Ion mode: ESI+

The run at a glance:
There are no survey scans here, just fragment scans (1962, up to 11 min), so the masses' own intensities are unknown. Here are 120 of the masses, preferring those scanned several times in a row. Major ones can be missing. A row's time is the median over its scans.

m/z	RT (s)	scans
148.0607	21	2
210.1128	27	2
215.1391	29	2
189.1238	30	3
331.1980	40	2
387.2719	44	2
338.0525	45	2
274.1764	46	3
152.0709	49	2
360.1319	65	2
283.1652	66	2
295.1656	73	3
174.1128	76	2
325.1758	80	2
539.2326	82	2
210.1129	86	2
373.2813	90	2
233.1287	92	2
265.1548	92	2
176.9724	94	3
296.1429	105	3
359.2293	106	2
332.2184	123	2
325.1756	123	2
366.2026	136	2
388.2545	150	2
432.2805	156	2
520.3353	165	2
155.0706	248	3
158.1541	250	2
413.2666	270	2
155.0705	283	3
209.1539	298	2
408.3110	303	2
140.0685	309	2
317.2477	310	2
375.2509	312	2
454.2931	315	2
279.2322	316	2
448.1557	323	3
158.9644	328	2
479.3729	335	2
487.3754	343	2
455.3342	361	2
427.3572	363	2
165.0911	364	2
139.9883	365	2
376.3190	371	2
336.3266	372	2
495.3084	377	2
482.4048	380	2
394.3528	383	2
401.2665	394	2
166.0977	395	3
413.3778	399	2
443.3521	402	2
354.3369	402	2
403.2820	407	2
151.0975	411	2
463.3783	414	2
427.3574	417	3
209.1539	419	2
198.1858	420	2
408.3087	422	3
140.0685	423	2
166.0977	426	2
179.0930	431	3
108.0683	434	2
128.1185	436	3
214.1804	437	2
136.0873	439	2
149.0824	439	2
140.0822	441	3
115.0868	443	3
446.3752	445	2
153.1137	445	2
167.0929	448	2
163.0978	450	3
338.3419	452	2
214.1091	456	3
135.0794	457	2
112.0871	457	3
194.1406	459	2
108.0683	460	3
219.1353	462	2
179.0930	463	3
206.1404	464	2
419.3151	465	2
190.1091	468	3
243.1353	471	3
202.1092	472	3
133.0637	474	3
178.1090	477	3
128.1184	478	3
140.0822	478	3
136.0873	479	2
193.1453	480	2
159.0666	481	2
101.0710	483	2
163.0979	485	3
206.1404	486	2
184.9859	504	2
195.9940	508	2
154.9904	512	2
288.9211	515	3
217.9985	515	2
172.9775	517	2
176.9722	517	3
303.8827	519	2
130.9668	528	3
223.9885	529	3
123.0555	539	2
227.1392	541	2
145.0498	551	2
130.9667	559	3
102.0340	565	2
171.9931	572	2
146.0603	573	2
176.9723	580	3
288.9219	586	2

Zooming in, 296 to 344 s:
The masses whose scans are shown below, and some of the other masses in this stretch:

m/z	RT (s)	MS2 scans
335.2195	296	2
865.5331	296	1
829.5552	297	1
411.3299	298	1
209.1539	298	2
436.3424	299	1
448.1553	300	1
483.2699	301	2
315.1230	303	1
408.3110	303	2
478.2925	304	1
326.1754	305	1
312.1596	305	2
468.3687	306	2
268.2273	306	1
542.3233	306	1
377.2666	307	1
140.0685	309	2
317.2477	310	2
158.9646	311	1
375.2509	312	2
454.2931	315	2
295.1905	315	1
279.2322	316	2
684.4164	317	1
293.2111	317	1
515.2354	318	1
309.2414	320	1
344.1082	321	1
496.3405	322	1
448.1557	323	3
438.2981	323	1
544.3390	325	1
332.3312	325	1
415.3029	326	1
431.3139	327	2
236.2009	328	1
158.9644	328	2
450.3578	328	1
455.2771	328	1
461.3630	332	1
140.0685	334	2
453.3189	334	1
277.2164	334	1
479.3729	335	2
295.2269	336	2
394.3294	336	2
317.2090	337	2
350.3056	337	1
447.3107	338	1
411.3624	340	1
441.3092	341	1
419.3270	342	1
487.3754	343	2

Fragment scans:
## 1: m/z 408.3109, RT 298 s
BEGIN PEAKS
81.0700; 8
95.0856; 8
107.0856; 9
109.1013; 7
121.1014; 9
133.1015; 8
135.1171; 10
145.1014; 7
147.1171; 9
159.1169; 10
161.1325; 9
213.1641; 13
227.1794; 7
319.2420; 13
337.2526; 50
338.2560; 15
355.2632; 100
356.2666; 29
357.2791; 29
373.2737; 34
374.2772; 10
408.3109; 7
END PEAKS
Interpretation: Tentatively 7alpha-hydroxy-3-oxo-5beta-cholan-24-oate, CC(CCC(=O)O)C1CCC2C3C(O)CC4CC(=O)CCC4(C)C3CCC12C or a related isomer (C24H38O4, [M+NH4]+). (p = 0.69). Likely class: Steroids and steroid derivatives.
Possible structures for C24H38O4 [M+NH4]+ (probability): 7alpha-hydroxy-3-oxo-5beta-cholan-24-oate, CC(CCC(=O)O)C1CCC2C3C(O)CC4CC(=O)CCC4(C)C3CCC12C, p=42%; 12alpha-hydroxy-3-oxo-5beta-cholan-24-oate, CC(CCC(=O)O)C1CCC2C3CCC4CC(=O)CCC4(C)C3CC(O)C12C, p=24%; 3beta-Hydroxy-11-oxo-5beta-cholan-24-oic Acid, CC(CCC(=O)O)C1CCC2C3CCC4CC(O)CCC4(C)C3C(=O)CC12C, p=6%; CC(CCC(=O)O)C1CCC2C3CC(=O)C4CC(O)CCC4(C)C3CCC12C, p=5%; other, p=23%
Annotated peaks: 408.3109: precursor; 373.2737: C24H37O3+ (H2O + NH3 lost); 355.2632: C24H35O2+ (2 H2O + NH3 lost); 337.2526: C24H33O+; 319.2420: C24H31+; 213.1641: C16H21+; 161.1325: C12H17+; 159.1169: C12H15+; 147.1171: C11H15+; 145.1014: C11H13+; 135.1171: C10H15+; 133.1015: C10H13+; 121.1014: C9H13+; 109.1013: C8H13+; 107.0856: C8H11+; 95.0856: C7H11+; 81.0700: C6H9+

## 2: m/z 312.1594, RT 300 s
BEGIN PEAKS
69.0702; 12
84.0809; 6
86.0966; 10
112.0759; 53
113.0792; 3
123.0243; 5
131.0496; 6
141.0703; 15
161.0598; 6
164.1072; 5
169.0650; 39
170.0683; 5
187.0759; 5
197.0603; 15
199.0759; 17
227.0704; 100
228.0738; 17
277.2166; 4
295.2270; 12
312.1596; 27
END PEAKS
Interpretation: Likely Piperettine, O=C(C=CC=CC=Cc1ccc2c(c1)OCO2)N1CCCCC1 (C19H21NO3, [M+H]+). (p = 0.72).
Possible structures for C19H21NO3 [M+H]+ (probability): Piperettine, O=C(C=CC=CC=Cc1ccc2c(c1)OCO2)N1CCCCC1, p=72%; other, p=28%
Annotated peaks: 312.1596: precursor; 227.0704: C14H11O3+ (C5H11N lost); 199.0759: C13H11O2+; 197.0603: C13H9O2+; 187.0759: C12H11O2+; 169.0650: C12H9O+; 164.1072: C10H14NO+; 161.0598: C10H9O2+; 141.0703: C11H9+; 131.0496: C9H7O+; 112.0759: C6H10NO+; 86.0966: C5H12N+; 84.0809: C5H10N+ tetrahydropyridinium (piperidine type); 69.0702: C5H9+

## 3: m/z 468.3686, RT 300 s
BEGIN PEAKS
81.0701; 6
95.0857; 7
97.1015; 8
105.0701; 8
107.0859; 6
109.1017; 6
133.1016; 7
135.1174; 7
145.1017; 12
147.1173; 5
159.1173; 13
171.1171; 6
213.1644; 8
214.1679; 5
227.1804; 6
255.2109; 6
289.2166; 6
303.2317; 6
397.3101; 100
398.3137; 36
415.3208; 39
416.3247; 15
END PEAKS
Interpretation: Likely trihydroxycholestanoic acid, CC(CCCC(C)C1CCC2C3C(O)CC4CC(O)CCC4(C)C3CC(O)C12C)C(=O)O (C27H46O5, [M+NH4]+). (p = 0.76). Likely class: Steroids and steroid derivatives.
Possible structures for C27H46O5 [M+NH4]+ (probability): trihydroxycholestanoic acid, CC(CCCC(C)C1CCC2C3C(O)CC4CC(O)CCC4(C)C3CC(O)C12C)C(=O)O, p=76%; CC(CCCC(C)C1CC(O)C2C3C(O)CC4CC(O)CCC4(C)C3CCC12C)C(=O)O, p=3%; other, p=21%
Annotated peaks: 415.3208: C27H43O3+ (2 H2O + NH3 lost); 397.3101: C27H41O2+; 255.2109: C19H27+; 227.1804: C17H23+; 213.1644: C16H21+; 171.1171: C13H15+; 159.1173: C12H15+; 147.1173: C11H15+; 145.1017: C11H13+; 135.1174: C10H15+; 133.1016: C10H13+; 109.1017: C8H13+; 107.0859: C8H11+; 105.0701: C8H9+; 97.1015: C7H13+; 95.0857: C7H11+; 81.0701: C6H9+

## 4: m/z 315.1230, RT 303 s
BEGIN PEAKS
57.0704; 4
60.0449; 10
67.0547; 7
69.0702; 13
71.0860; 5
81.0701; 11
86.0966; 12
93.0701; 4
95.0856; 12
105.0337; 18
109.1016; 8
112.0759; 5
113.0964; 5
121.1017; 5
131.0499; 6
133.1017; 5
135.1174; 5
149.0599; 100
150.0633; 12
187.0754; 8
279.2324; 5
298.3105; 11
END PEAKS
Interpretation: Low-mass fragments fit 135.1174 C10H15+, 109.1016 C8H13+, 95.0856 C7H11+, 86.0966 C5H12N+, 81.0701 C6H9+, 69.0702 C5H9+, 67.0547 C5H7+, 60.0449 C2H6NO+.

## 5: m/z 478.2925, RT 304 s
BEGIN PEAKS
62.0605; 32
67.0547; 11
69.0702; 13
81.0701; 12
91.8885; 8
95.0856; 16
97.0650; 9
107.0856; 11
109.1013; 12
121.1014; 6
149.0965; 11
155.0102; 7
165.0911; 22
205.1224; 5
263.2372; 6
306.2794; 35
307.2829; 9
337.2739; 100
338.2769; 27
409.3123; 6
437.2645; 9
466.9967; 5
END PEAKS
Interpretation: Level 3: LPE 18:2 | C23H44NO7P | [M+H]+.
Annotated peaks: 337.2739: C21H37O3+; 306.2794: C20H36NO+; 263.2372: C18H31O+; 205.1224: C13H17O2+; 165.0911: C10H13O2+; 155.0102: C3H8O5P+; 149.0965: C10H13O+; 121.1014: C9H13+; 109.1013: C8H13+; 107.0856: C8H11+; 97.0650: C6H9O+; 95.0856: C7H11+; 81.0701: C6H9+; 69.0702: C5H9+; 67.0547: C5H7+; 62.0605: C2H8NO+

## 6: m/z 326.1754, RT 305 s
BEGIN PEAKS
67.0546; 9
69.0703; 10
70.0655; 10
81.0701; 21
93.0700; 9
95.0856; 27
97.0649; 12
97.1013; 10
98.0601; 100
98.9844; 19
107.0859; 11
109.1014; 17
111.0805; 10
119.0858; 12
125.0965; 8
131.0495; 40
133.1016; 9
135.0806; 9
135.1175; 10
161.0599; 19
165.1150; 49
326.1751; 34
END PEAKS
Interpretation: Composition C20H24NO3+; not identified further. (p = 1.00). Likely class: Benzodioxoles.
Annotated peaks: 326.1751: precursor; 165.1150: C10H15NO+•; 161.0599: C10H9O2+; 135.1175: C10H15+; 135.0806: C9H11O+; 133.1016: C10H13+; 131.0495: C9H7O+; 125.0965: C8H13O+; 119.0858: C9H11+; 111.0805: C7H11O+; 109.1014: C8H13+; 107.0859: C8H11+; 98.0601: C5H8NO+; 97.1013: C7H13+; 97.0649: C6H9O+; 95.0856: C7H11+; 93.0700: C7H9+; 81.0701: C6H9+; 70.0655: C4H8N+; 69.0703: C5H9+; 67.0546: C5H7+

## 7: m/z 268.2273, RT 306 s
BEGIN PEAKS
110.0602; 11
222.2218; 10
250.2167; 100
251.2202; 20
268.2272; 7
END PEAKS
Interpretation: Composition C16H30NO2+; not identified further. (p = 1.00).
Annotated peaks: 268.2272: precursor; 250.2167: C16H28NO+ (H2O lost); 222.2218: C15H28N+ (CH2O2 lost); 110.0602: C6H8NO+

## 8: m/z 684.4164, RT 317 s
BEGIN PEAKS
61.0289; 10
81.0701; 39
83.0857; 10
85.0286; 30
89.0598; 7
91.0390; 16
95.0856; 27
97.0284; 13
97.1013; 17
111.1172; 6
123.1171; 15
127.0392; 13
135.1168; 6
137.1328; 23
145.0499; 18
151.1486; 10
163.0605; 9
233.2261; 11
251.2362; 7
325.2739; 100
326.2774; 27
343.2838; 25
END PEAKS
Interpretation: Low-mass fragments fit 163.0605 C6H11O5+, 151.1486 C11H19+, 145.0499 C6H9O4+, 137.1328 C10H17+, 135.1168 C10H15+, 127.0392 C6H7O3+, 123.1171 C9H15+, 111.1172 C8H15+, 97.1013 C7H13+, 97.0284 C5H5O2+, 95.0856 C7H11+, 91.0390 C3H7O3+, 89.0598 C4H9O2+, 85.0286 C4H5O2+, 83.0857 C6H11+, 81.0701 C6H9+, 61.0289 C2H5O2+.

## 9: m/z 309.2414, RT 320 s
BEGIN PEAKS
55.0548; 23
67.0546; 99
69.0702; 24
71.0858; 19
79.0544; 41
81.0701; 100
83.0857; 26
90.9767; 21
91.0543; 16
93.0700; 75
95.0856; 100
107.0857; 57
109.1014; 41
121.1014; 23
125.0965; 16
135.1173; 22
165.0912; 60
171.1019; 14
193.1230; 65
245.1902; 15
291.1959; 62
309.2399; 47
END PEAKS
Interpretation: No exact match. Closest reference: FA 18:2 ([M+H-H2O]+ 263.2369), shifted by +46.0055 (+CH2O2). Ion formula C19H33O3+. The scaffold is a hypothesis.
Annotated peaks: 309.2399: precursor; 193.1230: C12H17O2+; 165.0912: C10H13O2+; 135.1173: C10H15+; 121.1014: C9H13+; 109.1014: C8H13+; 107.0857: C8H11+; 95.0856: C7H11+; 93.0700: C7H9+; 91.0543: C7H7+; 83.0857: C6H11+; 81.0701: C6H9+; 79.0544: C6H7+; 71.0858: C5H11+; 69.0702: C5H9+; 67.0546: C5H7+; 55.0548: C4H7+

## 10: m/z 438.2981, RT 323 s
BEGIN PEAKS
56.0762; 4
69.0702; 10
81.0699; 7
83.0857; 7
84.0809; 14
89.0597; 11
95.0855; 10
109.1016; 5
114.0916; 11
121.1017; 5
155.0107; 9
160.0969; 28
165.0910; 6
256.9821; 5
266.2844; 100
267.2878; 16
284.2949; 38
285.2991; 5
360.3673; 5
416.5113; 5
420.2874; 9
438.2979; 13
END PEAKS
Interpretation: C21H44NO6P, [M+H]+: LPE O-16:1 or an isomer (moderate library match). Class: ether lysophosphatidylethanolamine.
Annotated peaks: 438.2979: precursor; 420.2874: C21H43NO5P+ (H2O lost); 284.2949: C18H38NO+; 266.2844: C18H36N+; 155.0107: C3H8O5P+; 95.0855: C7H11+; 84.0809: C5H10N+; 83.0857: C6H11+; 81.0699: C6H9+

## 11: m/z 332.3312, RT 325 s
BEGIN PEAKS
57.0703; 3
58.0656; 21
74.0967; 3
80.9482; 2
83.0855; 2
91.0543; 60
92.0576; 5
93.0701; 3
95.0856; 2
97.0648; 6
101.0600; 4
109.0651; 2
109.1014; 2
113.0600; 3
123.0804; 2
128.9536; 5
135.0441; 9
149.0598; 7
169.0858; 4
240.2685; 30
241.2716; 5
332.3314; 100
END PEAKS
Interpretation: Benzyl-dimethyl-tetradecylammonium, CCCCCCCCCCCCCC[N+](C)(C)Cc1ccccc1 or a close isomer (C23H42N, [M]+). (p = 0.92). Likely class: Benzene and substituted derivatives.
Annotated peaks: 332.3314: precursor; 240.2685: C16H34N+ (C7H8 lost); 93.0701: C7H9+; 91.0543: C7H7+; 74.0967: C4H12N+; 58.0656: C3H8N+; 57.0703: C4H9+

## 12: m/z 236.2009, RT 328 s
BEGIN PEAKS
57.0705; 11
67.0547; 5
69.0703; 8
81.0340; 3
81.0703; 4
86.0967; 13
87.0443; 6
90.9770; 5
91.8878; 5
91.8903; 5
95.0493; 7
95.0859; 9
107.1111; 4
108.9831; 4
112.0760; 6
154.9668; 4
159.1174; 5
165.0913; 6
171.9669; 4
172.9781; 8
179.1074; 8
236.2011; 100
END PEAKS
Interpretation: Composition C15H26NO+; not identified further. (p = 0.92).
Annotated peaks: 236.2011: precursor; 159.1174: C12H15+; 112.0760: C6H10NO+; 95.0859: C7H11+; 95.0493: C6H7O+; 86.0967: C5H12N+; 81.0703: C6H9+; 81.0340: C5H5O+; 69.0703: C5H9+; 67.0547: C5H7+; 57.0705: C4H9+

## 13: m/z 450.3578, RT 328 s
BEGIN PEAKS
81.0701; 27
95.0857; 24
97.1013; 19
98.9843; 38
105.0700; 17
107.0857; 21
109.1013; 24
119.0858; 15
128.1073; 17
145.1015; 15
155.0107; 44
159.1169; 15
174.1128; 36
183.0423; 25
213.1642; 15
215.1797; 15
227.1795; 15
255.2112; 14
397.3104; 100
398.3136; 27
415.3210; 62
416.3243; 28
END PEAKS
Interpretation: Composition C27H48NO4+; not identified further. (p = 0.99). Likely class: Steroids and steroid derivatives.
Annotated peaks: 415.3210: C27H43O3+ (H2O + NH3 lost); 397.3104: C27H41O2+ (2 H2O + NH3 lost); 227.1795: C17H23+; 215.1797: C16H23+; 213.1642: C16H21+; 174.1128: C8H16NO3+; 159.1169: C12H15+; 145.1015: C11H13+; 119.0858: C9H11+; 109.1013: C8H13+; 107.0857: C8H11+; 105.0700: C8H9+; 97.1013: C7H13+; 95.0857: C7H11+; 81.0701: C6H9+

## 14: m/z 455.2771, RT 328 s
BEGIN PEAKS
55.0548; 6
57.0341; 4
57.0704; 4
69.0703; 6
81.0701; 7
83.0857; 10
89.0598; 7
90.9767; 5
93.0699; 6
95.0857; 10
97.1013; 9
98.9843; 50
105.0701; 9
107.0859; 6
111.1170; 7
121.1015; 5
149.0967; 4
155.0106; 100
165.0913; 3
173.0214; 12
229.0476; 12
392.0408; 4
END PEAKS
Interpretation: C21H44O8P+; most likely C21H43O8P as [M+H]+. No structure assigned. (p = 0.94).
Annotated peaks: 229.0476: C6H14O7P+; 173.0214: C3H10O6P+; 155.0106: C3H8O5P+; 121.1015: C9H13+; 111.1170: C8H15+; 107.0859: C8H11+; 105.0701: C8H9+; 98.9843: H4O4P+; 97.1013: C7H13+; 95.0857: C7H11+; 93.0699: C7H9+; 89.0598: C4H9O2+; 83.0857: C6H11+; 81.0701: C6H9+; 69.0703: C5H9+; 55.0548: C4H7+

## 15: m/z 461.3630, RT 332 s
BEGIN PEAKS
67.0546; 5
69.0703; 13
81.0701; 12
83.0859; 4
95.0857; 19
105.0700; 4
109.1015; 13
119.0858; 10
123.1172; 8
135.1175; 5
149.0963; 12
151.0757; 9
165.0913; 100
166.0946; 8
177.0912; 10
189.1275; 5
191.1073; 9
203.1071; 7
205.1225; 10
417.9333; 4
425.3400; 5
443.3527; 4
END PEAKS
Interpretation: Composition C29H49O4+; not identified further. (p = 1.00). Likely class: Prenol lipids.
Annotated peaks: 205.1225: C13H17O2+; 203.1071: C13H15O2+; 191.1073: C12H15O2+; 189.1275: C13H17O+; 177.0912: C11H13O2+; 165.0913: C10H13O2+; 151.0757: C9H11O2+; 149.0963: C10H13O+; 135.1175: C10H15+; 123.1172: C9H15+; 119.0858: C9H11+; 109.1015: C8H13+; 95.0857: C7H11+; 83.0859: C6H11+; 81.0701: C6H9+; 69.0703: C5H9+; 67.0546: C5H7+

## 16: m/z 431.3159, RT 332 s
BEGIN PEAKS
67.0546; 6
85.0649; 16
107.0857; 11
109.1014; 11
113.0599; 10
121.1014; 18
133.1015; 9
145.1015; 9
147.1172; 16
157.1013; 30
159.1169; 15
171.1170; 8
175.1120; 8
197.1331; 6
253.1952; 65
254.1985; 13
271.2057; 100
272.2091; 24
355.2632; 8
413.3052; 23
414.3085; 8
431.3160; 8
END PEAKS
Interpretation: Composition C27H43O4+; not identified further. (p = 1.00). Likely class: Steroids and steroid derivatives.
Annotated peaks: 431.3160: precursor; 413.3052: C27H41O3+ (H2O lost); 355.2632: C24H35O2+ (C3H8O2 lost); 271.2057: C19H27O+; 253.1952: C19H25+; 197.1331: C15H17+; 175.1120: C12H15O+; 171.1170: C13H15+; 159.1169: C12H15+; 157.1013: C12H13+; 147.1172: C11H15+; 145.1015: C11H13+; 133.1015: C10H13+; 121.1014: C9H13+; 113.0599: C6H9O2+; 109.1014: C8H13+; 107.0857: C8H11+; 85.0649: C5H9O+; 67.0546: C5H7+

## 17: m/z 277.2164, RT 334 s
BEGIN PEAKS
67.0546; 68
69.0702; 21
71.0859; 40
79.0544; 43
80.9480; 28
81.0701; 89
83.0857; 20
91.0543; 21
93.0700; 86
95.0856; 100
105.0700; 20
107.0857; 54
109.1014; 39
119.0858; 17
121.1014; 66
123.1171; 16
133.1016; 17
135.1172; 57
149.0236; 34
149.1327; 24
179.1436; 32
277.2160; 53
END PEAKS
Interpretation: Composition C18H29O2+; not identified further. (p = 1.00). Likely class: Fatty Acyls.
Annotated peaks: 277.2160: precursor; 179.1436: C12H19O+ (C6H10O lost); 149.1327: C11H17+; 135.1172: C10H15+; 133.1016: C10H13+; 123.1171: C9H15+; 121.1014: C9H13+; 119.0858: C9H11+; 109.1014: C8H13+; 107.0857: C8H11+; 105.0700: C8H9+; 95.0856: C7H11+; 93.0700: C7H9+; 91.0543: C7H7+; 83.0857: C6H11+; 81.0701: C6H9+; 79.0544: C6H7+; 71.0859: C5H11+; 69.0702: C5H9+; 67.0546: C5H7+

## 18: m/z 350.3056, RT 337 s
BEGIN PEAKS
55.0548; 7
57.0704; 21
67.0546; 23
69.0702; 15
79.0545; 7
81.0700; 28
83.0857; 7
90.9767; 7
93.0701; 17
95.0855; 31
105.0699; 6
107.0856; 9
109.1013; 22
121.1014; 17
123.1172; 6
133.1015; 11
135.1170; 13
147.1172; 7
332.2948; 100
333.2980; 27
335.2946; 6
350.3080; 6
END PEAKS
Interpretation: Composition C22H40NO2+; not identified further. (p = 1.00).
Annotated peaks: 350.3080: precursor; 332.2948: C22H38NO+ (H2O lost); 147.1172: C11H15+; 135.1170: C10H15+; 133.1015: C10H13+; 123.1172: C9H15+; 121.1014: C9H13+; 109.1013: C8H13+; 107.0856: C8H11+; 105.0699: C8H9+; 95.0855: C7H11+; 93.0701: C7H9+; 83.0857: C6H11+; 81.0700: C6H9+; 79.0545: C6H7+; 69.0702: C5H9+; 67.0546: C5H7+; 57.0704: C4H9+; 55.0548: C4H7+

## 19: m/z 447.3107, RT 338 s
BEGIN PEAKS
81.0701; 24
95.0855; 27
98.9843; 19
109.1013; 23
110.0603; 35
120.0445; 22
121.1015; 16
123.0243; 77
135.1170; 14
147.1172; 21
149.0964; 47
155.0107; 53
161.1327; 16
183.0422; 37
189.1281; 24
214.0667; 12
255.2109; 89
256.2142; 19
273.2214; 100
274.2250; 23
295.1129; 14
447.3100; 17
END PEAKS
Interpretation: C27H43O5+; most likely C27H42O5 as [M+H]+. No structure assigned. (p = 0.78).
Possible structures for C27H42O5 [M+H]+ (probability): CC1COC2(OC3CC4C5CCC6CC(O)CCC6(C)C5CCC4(C)C3C2C)C(O)C1=O, p=7%; CC1C2C(CC3C4CCC5CC(O)CCC5(C)C4CCC32C)OC12CCC(C(=O)O)CO2 (in silico), p=4%; other, p=89%
Annotated peaks: 447.3100: precursor; 273.2214: C19H29O+; 255.2109: C19H27+; 189.1281: C13H17O+; 161.1327: C12H17+; 149.0964: C10H13O+; 147.1172: C11H15+; 135.1170: C10H15+; 121.1015: C9H13+; 109.1013: C8H13+; 95.0855: C7H11+; 81.0701: C6H9+

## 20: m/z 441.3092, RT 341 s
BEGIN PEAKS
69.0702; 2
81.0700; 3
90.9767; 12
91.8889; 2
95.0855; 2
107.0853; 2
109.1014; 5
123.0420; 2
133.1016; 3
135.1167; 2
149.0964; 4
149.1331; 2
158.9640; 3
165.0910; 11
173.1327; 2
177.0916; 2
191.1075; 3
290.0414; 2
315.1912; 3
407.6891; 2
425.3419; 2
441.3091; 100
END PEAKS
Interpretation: Best ion formula, uncertain: C25H42N2NaO3+. This ion alone may not settle the call. (p = 0.86).
Annotated peaks: 441.3091: precursor; 191.1075: C12H15O2+; 177.0916: C11H13O2+; 173.1327: C13H17+; 165.0910: C10H13O2+; 149.1331: C11H17+; 149.0964: C10H13O+; 135.1167: C10H15+; 133.1016: C10H13+; 123.0420: C5H8NaO2+; 109.1014: C8H13+; 107.0853: C8H11+; 95.0855: C7H11+; 81.0700: C6H9+; 69.0702: C5H9+

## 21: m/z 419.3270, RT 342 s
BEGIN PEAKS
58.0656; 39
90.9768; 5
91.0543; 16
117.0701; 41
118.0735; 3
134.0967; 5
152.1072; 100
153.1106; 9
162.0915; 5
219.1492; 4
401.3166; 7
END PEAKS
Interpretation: Best ion formula, uncertain: C25H43N2O3+. (p = 0.88).
Annotated peaks: 401.3166: C25H41N2O2+ (H2O lost); 162.0915: C10H12NO+; 152.1072: C9H14NO+; 134.0967: C9H12N+; 117.0701: C9H9+; 91.0543: C7H7+; 58.0656: C3H8N+

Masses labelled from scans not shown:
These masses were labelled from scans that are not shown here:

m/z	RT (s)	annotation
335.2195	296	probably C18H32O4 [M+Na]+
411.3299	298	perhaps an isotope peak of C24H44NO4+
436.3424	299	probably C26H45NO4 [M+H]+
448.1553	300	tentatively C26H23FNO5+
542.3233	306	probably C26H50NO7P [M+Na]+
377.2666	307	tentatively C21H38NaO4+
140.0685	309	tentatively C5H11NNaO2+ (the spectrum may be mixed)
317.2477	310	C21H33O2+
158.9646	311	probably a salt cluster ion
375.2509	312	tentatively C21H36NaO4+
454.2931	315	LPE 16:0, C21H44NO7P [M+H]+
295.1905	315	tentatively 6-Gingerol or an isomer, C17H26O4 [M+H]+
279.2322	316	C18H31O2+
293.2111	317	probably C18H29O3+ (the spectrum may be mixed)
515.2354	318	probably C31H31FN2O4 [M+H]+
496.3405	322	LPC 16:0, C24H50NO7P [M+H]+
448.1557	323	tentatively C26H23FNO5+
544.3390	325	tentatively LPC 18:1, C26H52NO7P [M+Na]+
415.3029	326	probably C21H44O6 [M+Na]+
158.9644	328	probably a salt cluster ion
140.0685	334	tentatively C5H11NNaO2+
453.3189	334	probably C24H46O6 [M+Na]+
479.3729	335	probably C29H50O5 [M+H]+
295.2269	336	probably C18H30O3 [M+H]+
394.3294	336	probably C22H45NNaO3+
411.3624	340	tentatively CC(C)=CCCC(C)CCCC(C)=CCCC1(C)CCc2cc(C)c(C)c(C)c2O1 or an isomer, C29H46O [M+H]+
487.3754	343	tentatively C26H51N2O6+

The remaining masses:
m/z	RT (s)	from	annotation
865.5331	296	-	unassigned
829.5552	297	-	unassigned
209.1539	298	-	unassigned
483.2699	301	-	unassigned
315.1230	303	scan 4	unassigned
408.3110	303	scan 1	tentatively 7alpha-hydroxy-3-oxo-5beta-cholan-24-oate or an isomer, C24H38O4 [M+NH4]+
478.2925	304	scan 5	LPE 18:2, C23H44NO7P [M+H]+
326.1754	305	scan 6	C20H24NO3+
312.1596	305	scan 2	likely Piperettine, C19H21NO3 [M+H]+
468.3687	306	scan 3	likely trihydroxycholestanoic acid, C27H46O5 [M+NH4]+
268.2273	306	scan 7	C16H30NO2+
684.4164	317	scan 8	unassigned
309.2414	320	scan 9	C19H33O3+
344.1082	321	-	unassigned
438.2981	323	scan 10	tentatively LPE O-16:1 or an isomer, C21H44NO6P [M+H]+
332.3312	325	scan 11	Benzyl-dimethyl-tetradecylammonium or an isomer, C23H42N [M]+, usually a lab contaminant
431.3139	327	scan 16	C27H43O4+
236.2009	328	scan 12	C15H26NO+
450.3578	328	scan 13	C27H48NO4+
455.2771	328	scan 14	probably C21H43O8P [M+H]+
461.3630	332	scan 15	C29H49O4+
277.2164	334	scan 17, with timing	probably [M+H-H2O]+ of the molecule that gives 295.2269 (C18H30O3)
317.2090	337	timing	probably [M+Na]+ of the molecule that gives 295.2269 (C18H30O3)
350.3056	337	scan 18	C22H40NO2+
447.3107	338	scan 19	probably C27H42O5 [M+H]+
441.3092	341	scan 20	tentatively C25H42N2NaO3+
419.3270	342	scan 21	tentatively C25H43N2O3+

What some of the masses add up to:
- At 336 s, 3 masses probably come from one molecule, C18H30O3: 295.2269 [M+H]+, 317.2090 [M+Na]+ and 277.2164 [M+H-H2O]+.